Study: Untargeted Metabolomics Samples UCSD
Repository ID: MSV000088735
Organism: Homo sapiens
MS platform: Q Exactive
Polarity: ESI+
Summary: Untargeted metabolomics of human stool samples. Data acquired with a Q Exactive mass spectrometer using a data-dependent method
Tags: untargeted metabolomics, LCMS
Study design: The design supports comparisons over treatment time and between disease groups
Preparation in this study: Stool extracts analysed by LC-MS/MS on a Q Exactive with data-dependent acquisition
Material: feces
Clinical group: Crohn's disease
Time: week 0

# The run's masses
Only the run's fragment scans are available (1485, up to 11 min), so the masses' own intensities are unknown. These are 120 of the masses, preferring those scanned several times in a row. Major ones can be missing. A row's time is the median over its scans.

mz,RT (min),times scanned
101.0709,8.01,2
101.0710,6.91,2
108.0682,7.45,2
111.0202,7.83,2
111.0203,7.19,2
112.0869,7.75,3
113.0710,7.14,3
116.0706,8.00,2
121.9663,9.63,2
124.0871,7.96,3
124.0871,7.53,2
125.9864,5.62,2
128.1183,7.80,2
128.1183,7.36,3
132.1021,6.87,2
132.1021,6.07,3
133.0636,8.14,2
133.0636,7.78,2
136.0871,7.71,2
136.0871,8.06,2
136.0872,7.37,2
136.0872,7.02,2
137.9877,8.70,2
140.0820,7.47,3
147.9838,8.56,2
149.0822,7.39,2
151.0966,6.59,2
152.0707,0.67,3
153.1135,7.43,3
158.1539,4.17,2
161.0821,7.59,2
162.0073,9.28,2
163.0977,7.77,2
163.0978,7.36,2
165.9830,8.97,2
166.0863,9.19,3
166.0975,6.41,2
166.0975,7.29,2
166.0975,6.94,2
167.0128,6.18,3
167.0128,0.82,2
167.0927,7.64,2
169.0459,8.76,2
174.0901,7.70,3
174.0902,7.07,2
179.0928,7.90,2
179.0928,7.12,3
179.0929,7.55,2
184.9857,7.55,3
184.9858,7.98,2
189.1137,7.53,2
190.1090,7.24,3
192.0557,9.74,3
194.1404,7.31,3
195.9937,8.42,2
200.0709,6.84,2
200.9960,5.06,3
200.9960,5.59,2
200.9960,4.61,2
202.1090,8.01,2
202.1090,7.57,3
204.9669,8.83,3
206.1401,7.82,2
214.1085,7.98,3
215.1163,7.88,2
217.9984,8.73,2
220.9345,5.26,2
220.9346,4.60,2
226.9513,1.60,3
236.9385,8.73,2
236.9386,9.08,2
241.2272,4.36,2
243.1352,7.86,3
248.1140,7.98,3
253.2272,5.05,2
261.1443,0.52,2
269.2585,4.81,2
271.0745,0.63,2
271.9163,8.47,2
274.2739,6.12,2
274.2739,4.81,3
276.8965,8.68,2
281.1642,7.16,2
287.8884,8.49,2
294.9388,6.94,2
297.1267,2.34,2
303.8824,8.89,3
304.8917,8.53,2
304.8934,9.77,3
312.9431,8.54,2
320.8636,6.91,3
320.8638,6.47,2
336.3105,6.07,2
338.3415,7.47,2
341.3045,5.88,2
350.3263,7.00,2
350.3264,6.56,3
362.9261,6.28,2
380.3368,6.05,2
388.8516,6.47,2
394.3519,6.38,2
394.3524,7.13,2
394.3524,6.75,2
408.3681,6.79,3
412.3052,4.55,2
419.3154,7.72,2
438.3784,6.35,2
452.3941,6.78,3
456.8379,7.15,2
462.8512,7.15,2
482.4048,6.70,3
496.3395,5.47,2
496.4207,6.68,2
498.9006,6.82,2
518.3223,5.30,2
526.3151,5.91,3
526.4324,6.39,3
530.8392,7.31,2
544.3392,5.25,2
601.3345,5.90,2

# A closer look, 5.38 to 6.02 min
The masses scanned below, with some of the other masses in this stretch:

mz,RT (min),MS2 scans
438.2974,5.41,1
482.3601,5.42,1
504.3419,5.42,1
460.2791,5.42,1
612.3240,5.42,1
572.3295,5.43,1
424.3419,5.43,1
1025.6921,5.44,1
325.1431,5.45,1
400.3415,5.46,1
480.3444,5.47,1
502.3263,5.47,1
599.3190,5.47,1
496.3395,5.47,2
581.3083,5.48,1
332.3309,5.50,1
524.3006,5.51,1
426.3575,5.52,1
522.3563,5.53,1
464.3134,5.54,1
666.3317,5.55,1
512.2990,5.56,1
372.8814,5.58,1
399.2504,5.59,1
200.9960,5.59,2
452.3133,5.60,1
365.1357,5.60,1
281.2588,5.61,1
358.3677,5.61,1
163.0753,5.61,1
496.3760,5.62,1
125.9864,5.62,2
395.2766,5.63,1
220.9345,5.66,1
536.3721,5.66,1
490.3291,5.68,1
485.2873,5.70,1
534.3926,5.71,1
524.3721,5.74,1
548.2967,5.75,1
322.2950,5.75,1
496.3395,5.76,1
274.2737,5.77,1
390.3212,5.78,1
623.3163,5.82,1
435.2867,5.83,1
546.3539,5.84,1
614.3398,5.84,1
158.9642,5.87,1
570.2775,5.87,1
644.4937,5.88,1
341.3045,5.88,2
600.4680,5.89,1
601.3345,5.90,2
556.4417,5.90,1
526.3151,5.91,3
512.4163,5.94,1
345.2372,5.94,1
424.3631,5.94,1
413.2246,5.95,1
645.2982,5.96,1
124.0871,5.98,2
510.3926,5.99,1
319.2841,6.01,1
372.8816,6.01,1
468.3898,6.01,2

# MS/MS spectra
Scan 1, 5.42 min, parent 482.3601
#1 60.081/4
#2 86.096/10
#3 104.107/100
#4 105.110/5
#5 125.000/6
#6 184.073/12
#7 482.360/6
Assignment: LPC O-16:0, C24H52NO6P, [M+H]+ (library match).
Peak formulas, by exact mass:
60.081 C3H10N+
86.096 C5H12N+
104.107 C5H14NO+
125.000 C2H6O4P+
184.073 C5H15NO4P+
482.360 precursor

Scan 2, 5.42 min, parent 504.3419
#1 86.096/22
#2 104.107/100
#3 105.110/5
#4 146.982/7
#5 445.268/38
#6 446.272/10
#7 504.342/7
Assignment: Appears at about the same time as scan 1, and together they fit one molecule, C24H52NO6P, as [M+H]+ there and [M+Na]+ here. The ion is then C24H52NNaO6P+.
Peak formulas, by exact mass:
86.096 C5H12N+
104.107 C5H14NO+
146.982 C2H5NaO4P+
445.268 C21H43NaO6P+
504.342 precursor

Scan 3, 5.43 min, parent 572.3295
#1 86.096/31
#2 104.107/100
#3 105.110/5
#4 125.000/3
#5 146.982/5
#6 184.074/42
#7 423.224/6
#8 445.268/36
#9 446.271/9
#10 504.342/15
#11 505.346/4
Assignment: Low-mass fragments fit 104.107 C5H14NO+, 86.096 C5H12N+. Often a marker: 104.107 (choline); isomers are possible. No confident formula. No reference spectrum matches.

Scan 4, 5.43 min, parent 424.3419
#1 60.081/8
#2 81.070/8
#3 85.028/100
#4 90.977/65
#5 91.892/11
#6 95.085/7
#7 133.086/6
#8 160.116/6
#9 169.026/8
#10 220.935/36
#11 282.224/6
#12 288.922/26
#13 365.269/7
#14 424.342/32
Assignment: Fragments are those of a acylcarnitine. Mass fits CAR 18:2, C25H45NO4, as [M+H]+. Double-bond position and branching are not determined.
Peak formulas, by exact mass:
60.081 C3H10N+
81.070 C6H9+
85.028 C4H5O2+
95.085 C7H11+
365.269 C22H37O4+
424.342 precursor

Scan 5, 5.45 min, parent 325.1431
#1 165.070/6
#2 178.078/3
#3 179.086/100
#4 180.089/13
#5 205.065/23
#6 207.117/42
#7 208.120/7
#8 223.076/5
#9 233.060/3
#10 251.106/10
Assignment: Likely formula C20H20O4 ([M+H]+, ion C20H21O4+). (p = 0.97).
Peak formulas, by exact mass:
165.070 C13H9+
179.086 C14H11+
205.065 C15H9O+
207.117 C16H15+
223.076 C15H11O2+
251.106 C17H15O2+

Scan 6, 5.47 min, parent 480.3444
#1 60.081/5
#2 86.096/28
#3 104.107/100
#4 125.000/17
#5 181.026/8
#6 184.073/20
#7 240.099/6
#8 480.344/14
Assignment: Ion formula C24H51NO6P+; adduct and structure open. (p = 1.00).
Peak formulas, by exact mass:
60.081 C3H10N+
86.096 C5H12N+
104.107 C5H14NO+
125.000 C2H6O4P+
181.026 C5H10O5P+
184.073 C5H15NO4P+
240.099 C8H19NO5P+
480.344 precursor

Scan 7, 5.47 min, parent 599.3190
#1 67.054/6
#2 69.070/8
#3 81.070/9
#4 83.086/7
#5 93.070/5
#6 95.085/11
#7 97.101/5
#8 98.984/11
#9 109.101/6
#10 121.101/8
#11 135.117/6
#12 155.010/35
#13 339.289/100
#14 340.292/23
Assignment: [M+H]+ of LPI 18:1, C27H51O12P. (p = 0.95).
Peak formulas, by exact mass:
67.054 C5H7+
69.070 C5H9+
81.070 C6H9+
83.086 C6H11+
93.070 C7H9+
95.085 C7H11+
97.101 C7H13+
98.984 H4O4P+
109.101 C8H13+
121.101 C9H13+
135.117 C10H15+
155.010 C3H8O5P+
339.289 C21H39O3+

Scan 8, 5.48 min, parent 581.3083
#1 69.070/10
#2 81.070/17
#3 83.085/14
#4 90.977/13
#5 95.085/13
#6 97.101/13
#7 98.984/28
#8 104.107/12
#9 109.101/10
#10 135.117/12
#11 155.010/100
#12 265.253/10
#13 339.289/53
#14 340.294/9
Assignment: Comes out with scan 7, and together they fit one molecule, C27H51O12P, as [M+H]+ there and [M+H-H2O]+ here. A weak lead: LPI 18:1, C27H51O12P, [M+H-H2O]+. (p = 0.53).
Peak formulas, by exact mass:
69.070 C5H9+
81.070 C6H9+
83.085 C6H11+
95.085 C7H11+
97.101 C7H13+
98.984 H4O4P+
109.101 C8H13+
135.117 C10H15+
155.010 C3H8O5P+
265.253 C18H33O+
339.289 C21H39O3+

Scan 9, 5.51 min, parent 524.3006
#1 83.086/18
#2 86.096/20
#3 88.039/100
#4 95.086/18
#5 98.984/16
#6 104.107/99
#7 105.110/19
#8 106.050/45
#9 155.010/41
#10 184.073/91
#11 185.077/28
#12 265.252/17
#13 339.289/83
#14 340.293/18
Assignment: Low-mass fragments fit 106.050 C3H8NO3+, 104.107 C5H14NO+, 95.086 C7H11+, 88.039 C3H6NO2+, 86.096 C5H12N+, 83.086 C6H11+. Often a marker: 104.107 (choline); isomers are possible. No confident formula. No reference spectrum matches.

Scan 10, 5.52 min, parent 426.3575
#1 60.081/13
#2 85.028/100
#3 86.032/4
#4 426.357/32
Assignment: Ion formula C25H48NO4+; adduct and structure open. (p = 1.00). Likely class: Fatty Acyls.
Peak formulas, by exact mass:
60.081 C3H10N+
85.028 C4H5O2+
426.357 precursor

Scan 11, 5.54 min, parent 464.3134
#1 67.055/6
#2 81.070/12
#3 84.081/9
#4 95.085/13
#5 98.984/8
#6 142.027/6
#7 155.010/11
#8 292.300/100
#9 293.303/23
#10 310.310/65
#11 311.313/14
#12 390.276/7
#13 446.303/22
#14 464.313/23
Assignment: Likely formula C23H46NO6P ([M+H]+, ion C23H47NO6P+). (p = 0.98). Likely class: Glycerophospholipids.
Peak formulas, by exact mass:
67.055 C5H7+
81.070 C6H9+
84.081 C5H10N+
95.085 C7H11+
98.984 H4O4P+
142.027 C2H9NO4P+
155.010 C3H8O5P+
292.300 C20H38N+
310.310 C20H40NO+
390.276 C20H41NO4P+
446.303 C23H45NO5P+
464.313 precursor
Structure candidates for C23H46NO6P [M+H]+, most likely first:
CCCCCC=CCC=CCCCCCCCCNCCOP(=O)(O)OCC(O)CO (in silico) 13%
none of these 87%

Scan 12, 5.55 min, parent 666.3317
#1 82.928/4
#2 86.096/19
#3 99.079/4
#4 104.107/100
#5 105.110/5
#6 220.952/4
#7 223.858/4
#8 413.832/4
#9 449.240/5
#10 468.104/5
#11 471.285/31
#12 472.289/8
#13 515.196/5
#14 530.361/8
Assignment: Low-mass fragments fit 104.107 C5H14NO+, 86.096 C5H12N+. Often a marker: 104.107 (choline), 86.096 (leucine or isoleucine immonium); isomers are possible. No confident formula. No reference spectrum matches.

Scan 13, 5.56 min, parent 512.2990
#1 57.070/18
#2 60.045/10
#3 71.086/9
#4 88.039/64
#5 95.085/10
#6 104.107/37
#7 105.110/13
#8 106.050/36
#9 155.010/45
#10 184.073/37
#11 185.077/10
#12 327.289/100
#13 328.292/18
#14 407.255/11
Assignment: A weak lead: LPS 17:0, C23H46NO9P, [M+H]+. (p = 0.57).
Peak formulas, by exact mass:
57.070 C4H9+
60.045 C2H6NO+
71.086 C5H11+
88.039 C3H6NO2+
95.085 C7H11+
104.107 C5H14NO+
106.050 C3H8NO3+
155.010 C3H8O5P+
184.073 C5H15NO4P+
327.289 C20H39O3+
407.255 C20H40O6P+

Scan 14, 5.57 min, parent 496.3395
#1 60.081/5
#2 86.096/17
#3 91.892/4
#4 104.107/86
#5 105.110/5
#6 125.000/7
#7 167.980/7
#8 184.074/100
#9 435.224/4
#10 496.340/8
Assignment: LPC 16:0, C24H50NO7P, [M+H]+; lysophosphatidylcholine by its class-specific fragments. The spectrum gives chain length, not branching or attachment site.
Peak formulas, by exact mass:
60.081 C3H10N+
86.096 C5H12N+
104.107 C5H14NO+
125.000 C2H6O4P+
184.074 C5H15NO4P+
496.340 precursor

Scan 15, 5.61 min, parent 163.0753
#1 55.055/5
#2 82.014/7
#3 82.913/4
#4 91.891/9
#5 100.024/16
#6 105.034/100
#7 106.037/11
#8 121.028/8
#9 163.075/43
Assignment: Ion formula C10H11O2+; adduct and structure open. Possibly formed in the source. (p = 1.00).
Peak formulas, by exact mass:
55.055 C4H7+
105.034 C7H5O+
121.028 C7H5O2+
163.075 precursor

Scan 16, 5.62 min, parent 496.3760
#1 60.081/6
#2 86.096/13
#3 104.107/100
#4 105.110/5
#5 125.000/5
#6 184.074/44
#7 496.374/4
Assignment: Probably LPC O-17:0, C25H54NO6P, as [M+H]+. (p = 0.78).
Peak formulas, by exact mass:
60.081 C3H10N+
86.096 C5H12N+
104.107 C5H14NO+
125.000 C2H6O4P+
184.074 C5H15NO4P+
496.374 precursor

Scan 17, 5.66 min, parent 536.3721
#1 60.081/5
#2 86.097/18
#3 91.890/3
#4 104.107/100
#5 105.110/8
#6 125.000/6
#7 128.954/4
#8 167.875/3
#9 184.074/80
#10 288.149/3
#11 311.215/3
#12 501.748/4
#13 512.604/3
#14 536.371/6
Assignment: Level 3: LPC 19:1 | C27H54NO7P | [M+H]+. The chain is known only by its carbons and double bonds.
Peak formulas, by exact mass:
60.081 C3H10N+
86.097 C5H12N+
104.107 C5H14NO+
125.000 C2H6O4P+
184.074 C5H15NO4P+
536.371 precursor

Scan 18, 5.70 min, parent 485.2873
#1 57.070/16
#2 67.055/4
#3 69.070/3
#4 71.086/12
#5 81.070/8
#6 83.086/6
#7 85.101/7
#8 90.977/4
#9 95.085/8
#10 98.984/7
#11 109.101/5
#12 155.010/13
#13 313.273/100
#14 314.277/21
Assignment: [M+H]+ of C22H45O9P. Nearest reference: LPG 16:0; the fit is partial.
Peak formulas, by exact mass:
109.101 C8H13+
155.010 C3H8O5P+
313.273 C19H37O3+

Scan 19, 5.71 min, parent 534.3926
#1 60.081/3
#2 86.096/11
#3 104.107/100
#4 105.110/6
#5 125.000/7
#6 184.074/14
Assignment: Ion formula C28H57NO6P+; adduct and structure open. (p = 0.99).
Peak formulas, by exact mass:
86.096 C5H12N+
104.107 C5H14NO+
125.000 C2H6O4P+
184.074 C5H15NO4P+

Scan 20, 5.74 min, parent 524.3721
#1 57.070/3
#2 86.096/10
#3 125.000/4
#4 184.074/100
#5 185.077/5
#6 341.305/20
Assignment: Ion formula C26H55NO7P+; adduct and structure open. (p = 1.00). Likely class: Glycerophospholipids.
Peak formulas, by exact mass:
86.096 C5H12N+
125.000 C2H6O4P+
184.074 C5H15NO4P+
341.305 C21H41O3+

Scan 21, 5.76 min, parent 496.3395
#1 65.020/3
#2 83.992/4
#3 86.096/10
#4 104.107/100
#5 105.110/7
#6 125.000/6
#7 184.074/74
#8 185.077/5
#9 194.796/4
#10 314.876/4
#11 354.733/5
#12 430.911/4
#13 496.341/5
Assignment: Lipid: LPC 16:0 (C24H50NO7P, [M+H]+).
Peak formulas, by exact mass:
86.096 C5H12N+
104.107 C5H14NO+
125.000 C2H6O4P+
184.074 C5H15NO4P+
496.341 precursor

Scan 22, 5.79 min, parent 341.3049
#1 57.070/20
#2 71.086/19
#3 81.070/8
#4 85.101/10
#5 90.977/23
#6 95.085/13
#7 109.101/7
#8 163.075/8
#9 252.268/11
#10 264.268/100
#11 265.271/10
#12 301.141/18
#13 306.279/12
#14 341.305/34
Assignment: Ion formula C21H41O3+; adduct and structure open. Possibly formed in the source.

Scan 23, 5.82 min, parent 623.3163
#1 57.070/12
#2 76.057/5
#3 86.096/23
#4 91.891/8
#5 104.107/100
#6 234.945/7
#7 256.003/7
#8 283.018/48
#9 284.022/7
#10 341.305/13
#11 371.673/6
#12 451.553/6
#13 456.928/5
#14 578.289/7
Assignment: Low-mass fragments fit 104.107 C5H14NO+, 86.096 C5H12N+, 57.070 C4H9+. Often a marker: 104.107 (choline), 86.096 (leucine or isoleucine immonium); isomers are possible. No confident formula. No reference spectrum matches.

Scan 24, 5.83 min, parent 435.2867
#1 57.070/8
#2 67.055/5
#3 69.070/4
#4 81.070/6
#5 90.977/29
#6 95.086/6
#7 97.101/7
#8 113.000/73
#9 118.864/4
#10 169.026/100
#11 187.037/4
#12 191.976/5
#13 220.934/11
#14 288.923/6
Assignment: Likely formula C22H43O6P ([M+H]+, ion C22H44O6P+). (p = 0.94).
Peak formulas, by exact mass:
57.070 C4H9+
67.055 C5H7+
69.070 C5H9+
81.070 C6H9+
95.086 C7H11+
97.101 C7H13+
113.000 CH6O4P+
169.026 C4H10O5P+
Structure candidates for C22H43O6P [M+H]+, most likely first:
CCCCCCCCC=CCCCCCCC=COCC(O)COP(=O)(O)OC (in silico) 15%
none of these 85%

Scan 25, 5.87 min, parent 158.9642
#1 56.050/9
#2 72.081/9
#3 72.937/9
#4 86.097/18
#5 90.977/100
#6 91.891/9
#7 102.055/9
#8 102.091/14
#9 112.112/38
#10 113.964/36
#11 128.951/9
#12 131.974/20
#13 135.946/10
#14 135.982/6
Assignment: Likely salt cluster ion. (p = 0.80)

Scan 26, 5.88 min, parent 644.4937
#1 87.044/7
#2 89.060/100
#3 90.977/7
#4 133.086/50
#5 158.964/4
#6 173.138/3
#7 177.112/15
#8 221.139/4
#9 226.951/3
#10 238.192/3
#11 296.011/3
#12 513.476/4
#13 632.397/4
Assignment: Likely formula C32H66O11 ([M+NH4]+, ion C32H70NO11+). (p = 0.86). Likely class: Organooxygen compounds.
Peak formulas, by exact mass:
87.044 C4H7O2+
89.060 C4H9O2+
133.086 C6H13O3+
177.112 C8H17O4+
Structure candidates for C32H66O11 [M+NH4]+, most likely first:
CCCCCCCCCCCCOCCOCCOCCOCCOCCOCCOCCOCCOCCOCCO 37%
CC(C)CC(C)CC(CC(C)C)OCCOCCOCCOCCOCCOCCOCCOCCOCCOCCO 6%
CCCCCCCCCCC(C)OCCOCCOCCOCCOCCOCCOCCOCCOCCOCCO (in silico) 4%
none of these 53%

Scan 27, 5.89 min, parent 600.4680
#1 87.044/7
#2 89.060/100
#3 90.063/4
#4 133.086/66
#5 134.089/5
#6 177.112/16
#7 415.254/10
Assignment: [M+NH4]+ of C30H62O10; probably Polidocanol, CCCCCCCCCCCCOCCOCCOCCOCCOCCOCCOCCOCCOCCO or a near isomer. (p = 0.86). Likely class: Organooxygen compounds.
Peak formulas, by exact mass:
87.044 C4H7O2+
89.060 C4H9O2+
133.086 C6H13O3+
177.112 C8H17O4+
415.254 C18H39O10+

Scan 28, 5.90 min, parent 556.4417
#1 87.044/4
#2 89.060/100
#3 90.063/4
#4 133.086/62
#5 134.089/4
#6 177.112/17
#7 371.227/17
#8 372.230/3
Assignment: [M+NH4]+ of C28H58O9; probably Octaethylene glycol monododecyl ether, CCCCCCCCCCCCOCCOCCOCCOCCOCCOCCOCCOCCO or a near isomer. (p = 0.74). Likely class: Organooxygen compounds.
Peak formulas, by exact mass:
89.060 C4H9O2+
133.086 C6H13O3+
177.112 C8H17O4+
371.227 C16H35O9+

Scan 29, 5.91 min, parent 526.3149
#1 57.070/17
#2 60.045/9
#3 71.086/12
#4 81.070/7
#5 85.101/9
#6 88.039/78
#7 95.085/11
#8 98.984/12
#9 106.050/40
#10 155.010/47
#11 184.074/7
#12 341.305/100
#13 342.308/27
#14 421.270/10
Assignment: A weak lead: LPS 18:0, C24H48NO9P, [M+H]+. (p = 0.69).
Peak formulas, by exact mass:
57.070 C4H9+
60.045 C2H6NO+
71.086 C5H11+
81.070 C6H9+
85.101 C6H13+
88.039 C3H6NO2+
95.085 C7H11+
98.984 H4O4P+
106.050 C3H8NO3+
155.010 C3H8O5P+
184.074 C5H15NO4P+
341.305 C21H41O3+
421.270 C21H42O6P+

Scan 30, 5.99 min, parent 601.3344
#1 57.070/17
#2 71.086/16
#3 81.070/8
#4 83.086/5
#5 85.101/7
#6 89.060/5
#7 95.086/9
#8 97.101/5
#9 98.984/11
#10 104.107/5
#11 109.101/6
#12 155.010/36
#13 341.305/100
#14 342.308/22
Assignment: Probably LPI 18:0, C27H53O12P, as [M+H]+. (p = 0.73).
Peak formulas, by exact mass:
57.070 C4H9+
71.086 C5H11+
81.070 C6H9+
83.086 C6H11+
85.101 C6H13+
89.060 C4H9O2+
95.086 C7H11+
97.101 C7H13+
98.984 H4O4P+
109.101 C8H13+
155.010 C3H8O5P+
341.305 C21H41O3+

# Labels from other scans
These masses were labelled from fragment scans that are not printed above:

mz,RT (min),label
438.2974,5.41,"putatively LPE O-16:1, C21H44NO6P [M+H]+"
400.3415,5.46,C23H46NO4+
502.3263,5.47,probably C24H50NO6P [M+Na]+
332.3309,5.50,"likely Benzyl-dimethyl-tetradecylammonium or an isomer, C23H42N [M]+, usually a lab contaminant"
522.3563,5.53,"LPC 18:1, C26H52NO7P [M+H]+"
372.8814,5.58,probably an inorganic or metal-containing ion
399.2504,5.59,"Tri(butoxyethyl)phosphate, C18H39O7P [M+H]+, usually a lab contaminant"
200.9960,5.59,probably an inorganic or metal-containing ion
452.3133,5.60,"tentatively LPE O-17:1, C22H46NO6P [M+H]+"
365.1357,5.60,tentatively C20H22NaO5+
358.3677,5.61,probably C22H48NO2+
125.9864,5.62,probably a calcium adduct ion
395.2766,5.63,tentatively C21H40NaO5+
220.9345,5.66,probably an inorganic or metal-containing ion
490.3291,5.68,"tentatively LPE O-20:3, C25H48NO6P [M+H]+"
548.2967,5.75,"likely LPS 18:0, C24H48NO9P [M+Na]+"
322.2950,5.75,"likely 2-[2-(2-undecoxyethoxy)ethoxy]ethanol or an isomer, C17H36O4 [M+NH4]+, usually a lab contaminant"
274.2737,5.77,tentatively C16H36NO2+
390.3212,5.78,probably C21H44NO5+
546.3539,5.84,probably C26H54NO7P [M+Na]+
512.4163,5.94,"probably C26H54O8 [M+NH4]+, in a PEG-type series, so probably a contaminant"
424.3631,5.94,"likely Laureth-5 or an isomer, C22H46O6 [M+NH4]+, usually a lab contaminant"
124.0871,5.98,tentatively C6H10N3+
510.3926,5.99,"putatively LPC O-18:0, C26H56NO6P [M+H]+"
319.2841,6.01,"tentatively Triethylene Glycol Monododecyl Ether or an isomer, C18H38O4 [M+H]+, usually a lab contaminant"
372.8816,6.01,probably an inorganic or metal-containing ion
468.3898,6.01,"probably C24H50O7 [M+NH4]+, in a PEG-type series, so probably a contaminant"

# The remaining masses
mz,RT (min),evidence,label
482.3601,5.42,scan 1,"putatively LPC O-16:0, C24H52NO6P [M+H]+"
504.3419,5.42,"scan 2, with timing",probably [M+Na]+ of the molecule that gives 482.3601 (putatively LPC O-16:0)
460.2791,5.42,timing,probably [M+Na]+ of the molecule that gives 438.2974 (putatively LPE O-16:1)
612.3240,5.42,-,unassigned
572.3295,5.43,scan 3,unassigned
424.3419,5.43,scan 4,"CAR 18:2, C25H45NO4 [M+H]+"
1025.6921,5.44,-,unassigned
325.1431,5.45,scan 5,probably C20H20O4 [M+H]+
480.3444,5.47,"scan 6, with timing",probably [M+H]+ of the molecule that gives 502.3263 (C24H50NO6P)
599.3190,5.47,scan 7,"LPI 18:1, C27H51O12P [M+H]+"
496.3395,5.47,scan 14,"LPC 16:0, C24H50NO7P [M+H]+"
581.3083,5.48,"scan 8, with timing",probably [M+H-H2O]+ of the molecule that gives 599.3190 (LPI 18:1)
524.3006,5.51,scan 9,unassigned
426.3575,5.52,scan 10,C25H48NO4+
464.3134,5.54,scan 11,probably C23H46NO6P [M+H]+
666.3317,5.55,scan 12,unassigned
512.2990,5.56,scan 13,"tentatively LPS 17:0, C23H46NO9P [M+H]+"
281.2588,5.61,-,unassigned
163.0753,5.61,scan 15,C10H11O2+
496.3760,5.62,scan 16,"likely LPC O-17:0, C25H54NO6P [M+H]+"
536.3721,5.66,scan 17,"LPC 19:1, C27H54NO7P [M+H]+"
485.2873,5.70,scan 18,"tentatively LPG 16:0 or an isomer, C22H45O9P [M+H]+"
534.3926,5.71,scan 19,C28H57NO6P+
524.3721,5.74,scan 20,C26H55NO7P+
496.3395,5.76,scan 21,"LPC 16:0, C24H50NO7P [M+H]+"
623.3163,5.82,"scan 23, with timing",probably [M+Na]+ of the molecule that gives 601.3345 (likely LPI 18:0)
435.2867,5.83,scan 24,probably C22H43O6P [M+H]+
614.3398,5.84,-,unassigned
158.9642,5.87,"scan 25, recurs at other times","probably a salt cluster ion (perhaps background, or a peak's tail)"
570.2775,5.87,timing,probably [M+2Na-H]+ of the molecule that gives 526.3151 (tentatively LPS 18:0)
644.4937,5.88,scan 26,"probably C32H66O11 [M+NH4]+, in a PEG-type series, so probably a contaminant"
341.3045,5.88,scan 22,probably C21H41O3+
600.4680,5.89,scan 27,"likely Polidocanol or an isomer, C30H62O10 [M+NH4]+, usually a lab contaminant"
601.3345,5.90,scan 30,"likely LPI 18:0, C27H53O12P [M+H]+"
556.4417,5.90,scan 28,"likely Octaethylene glycol monododecyl ether or an isomer, C28H58O9 [M+NH4]+, usually a lab contaminant"
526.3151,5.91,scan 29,"tentatively LPS 18:0, C24H48NO9P [M+H]+"
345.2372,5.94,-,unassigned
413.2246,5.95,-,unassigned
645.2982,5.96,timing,probably [M+2Na-H]+ of the molecule that gives 601.3345 (likely LPI 18:0)

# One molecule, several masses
- At 5.41 min, 2 masses probably come from one molecule, putatively LPE O-16:1 (C21H44NO6P): 438.2974 [M+H]+ and 460.2791 [M+Na]+.
- At 5.42 min, 2 masses probably come from one molecule, putatively LPC O-16:0 (C24H52NO6P): 482.3601 [M+H]+ and 504.3419 [M+Na]+.
- At 5.47 min, 2 masses probably come from one molecule, C24H50NO6P: 502.3263 [M+Na]+ and 480.3444 [M+H]+.
- At 5.47 min, 2 masses probably come from one molecule, LPI 18:1 (C27H51O12P): 599.3190 [M+H]+ and 581.3083 [M+H-H2O]+.
- At 5.90 min, 3 masses probably come from one molecule, likely LPI 18:0 (C27H53O12P): 601.3345 [M+H]+, 623.3163 [M+Na]+ and 645.2982 [M+2Na-H]+.
- At 5.91 min, 2 masses probably come from one molecule, tentatively LPS 18:0 (C24H48NO9P): 526.3151 [M+H]+ and 570.2775 [M+2Na-H]+.